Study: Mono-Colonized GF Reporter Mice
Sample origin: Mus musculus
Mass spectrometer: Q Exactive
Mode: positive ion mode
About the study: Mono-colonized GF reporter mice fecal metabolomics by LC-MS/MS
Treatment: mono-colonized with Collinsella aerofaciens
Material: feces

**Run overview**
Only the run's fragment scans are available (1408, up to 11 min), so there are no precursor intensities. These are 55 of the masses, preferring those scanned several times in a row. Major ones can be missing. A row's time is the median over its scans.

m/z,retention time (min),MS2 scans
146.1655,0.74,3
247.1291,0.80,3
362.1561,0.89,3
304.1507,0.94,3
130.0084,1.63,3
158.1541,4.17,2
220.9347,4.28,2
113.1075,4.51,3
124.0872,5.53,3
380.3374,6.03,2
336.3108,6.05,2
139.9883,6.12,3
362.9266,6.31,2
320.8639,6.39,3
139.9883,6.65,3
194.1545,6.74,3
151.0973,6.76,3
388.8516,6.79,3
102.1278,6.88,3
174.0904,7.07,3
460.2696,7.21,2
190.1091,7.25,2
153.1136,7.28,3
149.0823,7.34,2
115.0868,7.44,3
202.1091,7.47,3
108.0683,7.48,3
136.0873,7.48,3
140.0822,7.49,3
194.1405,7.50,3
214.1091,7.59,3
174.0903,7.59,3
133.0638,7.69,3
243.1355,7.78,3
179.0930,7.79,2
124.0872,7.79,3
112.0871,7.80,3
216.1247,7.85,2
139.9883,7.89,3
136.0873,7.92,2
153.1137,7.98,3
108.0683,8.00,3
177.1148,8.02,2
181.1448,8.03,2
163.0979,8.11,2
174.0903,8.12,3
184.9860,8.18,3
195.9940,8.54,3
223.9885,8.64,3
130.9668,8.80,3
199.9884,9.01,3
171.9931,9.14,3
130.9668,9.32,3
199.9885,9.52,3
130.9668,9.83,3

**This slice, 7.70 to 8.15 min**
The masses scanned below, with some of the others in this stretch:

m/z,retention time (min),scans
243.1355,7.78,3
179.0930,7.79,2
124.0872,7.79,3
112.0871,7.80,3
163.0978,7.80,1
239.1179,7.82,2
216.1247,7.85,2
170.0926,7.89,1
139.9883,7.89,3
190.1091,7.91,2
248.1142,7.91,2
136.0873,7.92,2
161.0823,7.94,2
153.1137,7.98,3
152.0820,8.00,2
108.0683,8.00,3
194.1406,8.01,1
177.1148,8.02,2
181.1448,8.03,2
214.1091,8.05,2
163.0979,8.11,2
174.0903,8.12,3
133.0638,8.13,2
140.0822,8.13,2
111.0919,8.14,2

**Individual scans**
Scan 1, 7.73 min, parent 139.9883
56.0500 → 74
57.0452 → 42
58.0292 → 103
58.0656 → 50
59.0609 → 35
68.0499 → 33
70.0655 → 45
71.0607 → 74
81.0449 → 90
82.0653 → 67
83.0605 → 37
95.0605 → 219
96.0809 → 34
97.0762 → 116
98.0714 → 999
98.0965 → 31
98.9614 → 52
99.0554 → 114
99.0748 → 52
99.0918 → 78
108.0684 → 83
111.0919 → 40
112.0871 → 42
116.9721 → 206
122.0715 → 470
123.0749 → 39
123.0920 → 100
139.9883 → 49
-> No confident match or formula.

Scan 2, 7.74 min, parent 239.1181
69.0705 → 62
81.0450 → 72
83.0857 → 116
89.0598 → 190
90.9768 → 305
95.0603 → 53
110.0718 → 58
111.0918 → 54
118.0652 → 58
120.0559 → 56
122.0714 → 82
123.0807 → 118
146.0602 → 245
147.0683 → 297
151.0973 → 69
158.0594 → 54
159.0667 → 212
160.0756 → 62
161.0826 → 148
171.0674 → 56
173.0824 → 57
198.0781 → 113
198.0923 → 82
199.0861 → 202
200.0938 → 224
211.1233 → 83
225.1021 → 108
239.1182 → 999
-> C15H15N2O+; most likely C15H14N2O as [M+H]+. No structure assigned. This scan alone may not settle the call. Confidence 0.73.
Peak assignments: 239.1182 = precursor; 225.1021 = C14H13N2O+ (CH2 lost); 211.1233 = C14H15N2+ (CO lost); 200.0938 = C12H12N2O+•; 199.0861 = C12H11N2O+ (C3H4 lost); 198.0923 = C13H12NO+ (C2H3N lost); 171.0674 = C11H9NO+•; 160.0756 = C10H10NO+ (C5H5N lost); 158.0594 = C10H8NO+ (C5H7N lost); 147.0683 = C9H9NO+•; 146.0602 = C9H8NO+ (C6H7N lost); 123.0807 = C8H11O+; 118.0652 = C8H8N+; 95.0603 = C5H7N2+; 81.0450 = C4H5N2+; 69.0705 = C5H9+

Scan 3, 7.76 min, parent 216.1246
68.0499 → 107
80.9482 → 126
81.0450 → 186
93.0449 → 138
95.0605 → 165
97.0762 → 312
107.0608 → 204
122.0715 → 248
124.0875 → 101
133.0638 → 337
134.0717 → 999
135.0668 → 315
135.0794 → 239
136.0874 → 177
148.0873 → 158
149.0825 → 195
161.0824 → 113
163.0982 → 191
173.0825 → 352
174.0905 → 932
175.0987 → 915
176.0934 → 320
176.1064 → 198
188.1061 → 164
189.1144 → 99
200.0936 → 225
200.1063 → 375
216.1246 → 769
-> Composition C11H14N5+; not identified further. This scan alone may not settle the call. Confidence 0.94.
Peak assignments: 216.1246 = precursor; 200.1063 = C11H12N4+•; 200.0936 = C10H10N5+ (CH4 lost); 189.1144 = C10H13N4+ (HCN lost); 188.1061 = C10H12N4+•; 176.1064 = C9H12N4+•; 176.0934 = C8H10N5+ (C3H4 lost); 175.0987 = C9H11N4+ (C2H3N lost); 174.0905 = C9H10N4+•; 173.0825 = C9H9N4+ (C2H5N lost); 163.0982 = C8H11N4+ (C3H3N lost); 161.0824 = C8H9N4+ (C3H5N lost); 149.0825 = C7H9N4+ (C4H5N lost); 148.0873 = C8H10N3+ (C3H4N2 lost); 136.0874 = C7H10N3+ (C4H4N2 lost); 135.0794 = C7H9N3+•; 135.0668 = C6H7N4+ (C5H7N lost); 134.0717 = C7H8N3+ (C4H6N2 lost); 133.0638 = C7H7N3+•; 124.0875 = C6H10N3+ (C5H4N2 lost); 122.0715 = C6H8N3+ (C5H6N2 lost); 107.0608 = C6H7N2+; 97.0762 = C5H9N2+; 95.0605 = C5H7N2+; 93.0449 = C5H5N2+; 81.0450 = C4H5N2+; 68.0499 = C4H6N+

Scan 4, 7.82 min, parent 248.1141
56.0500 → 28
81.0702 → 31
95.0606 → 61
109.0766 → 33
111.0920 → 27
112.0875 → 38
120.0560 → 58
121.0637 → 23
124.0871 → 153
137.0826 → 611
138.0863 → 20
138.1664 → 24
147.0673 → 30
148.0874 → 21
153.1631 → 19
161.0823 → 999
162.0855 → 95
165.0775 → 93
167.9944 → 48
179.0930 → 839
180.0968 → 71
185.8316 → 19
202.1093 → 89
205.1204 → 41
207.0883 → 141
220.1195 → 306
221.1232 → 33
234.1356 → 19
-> Tentative composition C11H14N5O2+. Confidence 0.61.
Peak assignments: 220.1195 = C10H14N5O+ (CO lost); 207.0883 = C9H11N4O2+ (C2H3N lost); 202.1093 = C10H12N5+ (CH2O2 lost); 179.0930 = C8H11N4O+ (C3H3NO lost); 165.0775 = C7H9N4O+ (C4H5NO lost); 161.0823 = C8H9N4+ (C3H5NO2 lost); 137.0826 = C6H9N4+; 124.0871 = C6H10N3+; 120.0560 = C6H6N3+; 95.0606 = C5H7N2+

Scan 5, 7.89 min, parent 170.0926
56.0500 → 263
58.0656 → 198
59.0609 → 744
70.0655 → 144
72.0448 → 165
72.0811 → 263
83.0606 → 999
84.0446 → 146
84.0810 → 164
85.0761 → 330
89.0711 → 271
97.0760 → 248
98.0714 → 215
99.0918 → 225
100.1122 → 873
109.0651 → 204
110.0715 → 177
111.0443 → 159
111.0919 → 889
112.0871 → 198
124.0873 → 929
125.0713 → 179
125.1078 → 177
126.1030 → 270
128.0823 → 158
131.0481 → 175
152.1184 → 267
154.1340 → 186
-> C7H12N3O2+; most likely C7H11N3O2 as [M+H]+. No structure assigned. Confidence 0.80.
Chance of each structure: 1-Methyl-L-histidine, Cn1cnc(CC(N)C(=O)O)c1 as [M+H]+ 6%; 3-methylhistidine, C[n+]1c[nH]cc1CC(N)C(=O)O as [M+H]+ 6%; 2-(1H-imidazol-5-ylmethylamino)propanoic acid, CC(NCc1cnc[nH]1)C(=O)O as [M+H]+ 4%; other 84%
Peak assignments: 128.0823 = C5H10N3O+ (C2H2O lost); 126.1030 = C6H12N3+ (CO2 lost); 125.0713 = C6H9N2O+ (CH3NO lost); 124.0873 = C6H10N3+ (CH2O2 lost); 112.0871 = C5H10N3+ (C2H2O2 lost); 111.0919 = C6H11N2+ (CHNO2 lost); 111.0443 = C6H7O2+ (CH5N3 lost); 110.0715 = C5H8N3+ (C2H4O2 lost); 99.0918 = C5H11N2+ (C2HNO2 lost); 98.0714 = C4H8N3+ (C3H4O2 lost); 97.0760 = C5H9N2+ (C2H3NO2 lost); 89.0711 = C3H9N2O+ (C4H3NO lost); 85.0761 = C4H9N2+ (C3H3NO2 lost); 84.0810 = C5H10N+ (C2H2N2O2 lost); 84.0446 = C4H6NO+ (C3H6N2O lost); 83.0606 = C4H7N2+ (C3H5NO2 lost); 72.0811 = C4H10N+ (C3H2N2O2 lost); 72.0448 = C3H6NO+ (C4H6N2O lost); 70.0655 = C4H8N+; 59.0609 = C2H7N2+; 58.0656 = C3H8N+; 56.0500 = C3H6N+

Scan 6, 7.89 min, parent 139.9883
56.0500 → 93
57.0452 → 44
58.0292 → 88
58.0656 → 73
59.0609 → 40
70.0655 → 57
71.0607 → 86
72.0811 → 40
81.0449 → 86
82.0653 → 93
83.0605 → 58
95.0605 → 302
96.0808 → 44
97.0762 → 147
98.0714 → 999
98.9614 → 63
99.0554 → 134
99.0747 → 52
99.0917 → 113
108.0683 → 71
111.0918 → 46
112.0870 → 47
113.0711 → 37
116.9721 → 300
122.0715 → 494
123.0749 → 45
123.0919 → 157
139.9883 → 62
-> Unknown.

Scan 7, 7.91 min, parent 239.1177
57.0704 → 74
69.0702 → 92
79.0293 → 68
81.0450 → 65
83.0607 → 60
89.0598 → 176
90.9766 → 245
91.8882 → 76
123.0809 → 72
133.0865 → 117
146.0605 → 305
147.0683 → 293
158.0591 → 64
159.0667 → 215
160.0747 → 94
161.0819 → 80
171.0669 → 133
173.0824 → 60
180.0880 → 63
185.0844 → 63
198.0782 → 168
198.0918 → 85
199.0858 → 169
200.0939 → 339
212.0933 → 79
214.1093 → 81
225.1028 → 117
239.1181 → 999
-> Tentative composition C15H15N2O+. This scan alone may not settle the call.

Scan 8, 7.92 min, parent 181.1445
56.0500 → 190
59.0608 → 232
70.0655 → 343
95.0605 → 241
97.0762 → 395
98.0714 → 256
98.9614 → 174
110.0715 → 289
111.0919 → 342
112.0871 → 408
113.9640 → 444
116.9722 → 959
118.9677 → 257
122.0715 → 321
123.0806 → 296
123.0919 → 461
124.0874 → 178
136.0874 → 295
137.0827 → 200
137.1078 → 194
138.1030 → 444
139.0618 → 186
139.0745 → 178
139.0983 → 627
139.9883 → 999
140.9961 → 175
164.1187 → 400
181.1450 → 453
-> Tentative composition C9H17N4+. This scan alone may not settle the call. Confidence 0.84.
Peak assignments: 181.1450 = precursor; 164.1187 = C9H14N3+ (NH3 lost); 139.0983 = C6H11N4+ (C3H6 lost); 138.1030 = C7H12N3+ (C2H5N lost); 137.1078 = C8H13N2+ (CH4N2 lost); 137.0827 = C6H9N4+ (C3H8 lost); 136.0874 = C7H10N3+ (C2H7N lost); 124.0874 = C6H10N3+ (C3H7N lost); 123.0919 = C7H11N2+ (C2H6N2 lost); 122.0715 = C6H8N3+ (C3H9N lost); 112.0871 = C5H10N3+ (C4H7N lost); 111.0919 = C6H11N2+ (C3H6N2 lost); 110.0715 = C5H8N3+ (C4H9N lost); 98.0714 = C4H8N3+ (C5H9N lost); 97.0762 = C5H9N2+ (C4H8N2 lost); 95.0605 = C5H7N2+ (C4H10N2 lost); 70.0655 = C4H8N+; 59.0608 = C2H7N2+; 56.0500 = C3H6N+

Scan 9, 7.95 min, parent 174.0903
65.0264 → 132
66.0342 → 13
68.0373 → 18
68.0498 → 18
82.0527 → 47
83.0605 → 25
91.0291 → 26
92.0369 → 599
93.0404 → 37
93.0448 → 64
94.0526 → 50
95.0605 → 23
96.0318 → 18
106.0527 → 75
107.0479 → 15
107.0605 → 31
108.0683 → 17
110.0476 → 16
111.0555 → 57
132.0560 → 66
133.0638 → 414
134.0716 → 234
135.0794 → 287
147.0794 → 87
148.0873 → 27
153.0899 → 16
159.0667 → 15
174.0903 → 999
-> Precursor loses HCN to 147.0794. Small ions: 134.0716 C7H8N3+, 132.0560 C7H6N3+, 107.0605 C6H7N2+.

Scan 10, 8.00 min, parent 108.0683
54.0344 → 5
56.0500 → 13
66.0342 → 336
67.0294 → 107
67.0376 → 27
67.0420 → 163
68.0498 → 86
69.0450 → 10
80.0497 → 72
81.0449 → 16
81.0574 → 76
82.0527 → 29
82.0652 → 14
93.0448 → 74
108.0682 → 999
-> Precursor loses HCN to 81.0574. Small ions: 93.0448 C5H5N2+, 80.0497 C5H6N+, 68.0498 C4H6N+, 67.0294 C3H3N2+, 66.0342 C4H4N+.

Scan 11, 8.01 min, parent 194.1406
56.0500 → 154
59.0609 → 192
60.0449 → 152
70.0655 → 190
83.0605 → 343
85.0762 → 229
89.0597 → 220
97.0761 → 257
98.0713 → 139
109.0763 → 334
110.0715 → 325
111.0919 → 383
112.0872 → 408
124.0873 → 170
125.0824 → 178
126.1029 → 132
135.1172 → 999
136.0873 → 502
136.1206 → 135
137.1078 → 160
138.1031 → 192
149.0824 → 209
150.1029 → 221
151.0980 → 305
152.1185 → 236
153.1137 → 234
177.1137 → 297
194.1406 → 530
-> Tentative composition C9H16N5+. This scan alone may not settle the call. Confidence 0.81.
Peak assignments: 194.1406 = precursor; 153.1137 = C7H13N4+ (C2H3N lost); 152.1185 = C8H14N3+ (CH2N2 lost); 151.0980 = C7H11N4+ (C2H5N lost); 150.1029 = C8H12N3+ (CH4N2 lost); 149.0824 = C7H9N4+ (C2H7N lost); 138.1031 = C7H12N3+ (C2H4N2 lost); 137.1078 = C8H13N2+ (CH3N3 lost); 136.0873 = C7H10N3+ (C2H6N2 lost); 126.1029 = C6H12N3+ (C3H4N2 lost); 125.0824 = C5H9N4+ (C4H7N lost); 124.0873 = C6H10N3+ (C3H6N2 lost); 112.0872 = C5H10N3+ (C4H6N2 lost); 111.0919 = C6H11N2+ (C3H5N3 lost); 110.0715 = C5H8N3+ (C4H8N2 lost); 109.0763 = C6H9N2+ (C3H7N3 lost); 98.0713 = C4H8N3+ (C5H8N2 lost); 97.0761 = C5H9N2+ (C4H7N3 lost); 85.0762 = C4H9N2+; 83.0605 = C4H7N2+; 70.0655 = C4H8N+; 59.0609 = C2H7N2+; 56.0500 = C3H6N+

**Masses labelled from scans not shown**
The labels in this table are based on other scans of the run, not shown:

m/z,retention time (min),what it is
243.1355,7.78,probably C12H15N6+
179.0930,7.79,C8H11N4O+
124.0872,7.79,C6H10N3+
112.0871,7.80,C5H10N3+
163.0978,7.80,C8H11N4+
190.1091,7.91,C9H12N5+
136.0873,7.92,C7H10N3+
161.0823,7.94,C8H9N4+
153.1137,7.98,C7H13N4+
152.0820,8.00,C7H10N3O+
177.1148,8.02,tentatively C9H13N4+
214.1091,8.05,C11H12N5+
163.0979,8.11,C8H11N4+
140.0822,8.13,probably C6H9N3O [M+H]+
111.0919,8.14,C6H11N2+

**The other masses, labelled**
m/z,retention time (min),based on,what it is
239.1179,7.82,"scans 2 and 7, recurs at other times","probably C15H14N2O [M+H]+ (perhaps background, or a peak's tail)"
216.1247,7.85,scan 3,probably C11H14N5+
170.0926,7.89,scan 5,probably C7H11N3O2 [M+H]+
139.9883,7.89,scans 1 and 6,not assigned
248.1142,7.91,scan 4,tentatively C11H14N5O2+
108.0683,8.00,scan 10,not assigned
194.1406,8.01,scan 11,tentatively C9H16N5+
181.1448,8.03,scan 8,tentatively C9H17N4+
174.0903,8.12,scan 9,not assigned
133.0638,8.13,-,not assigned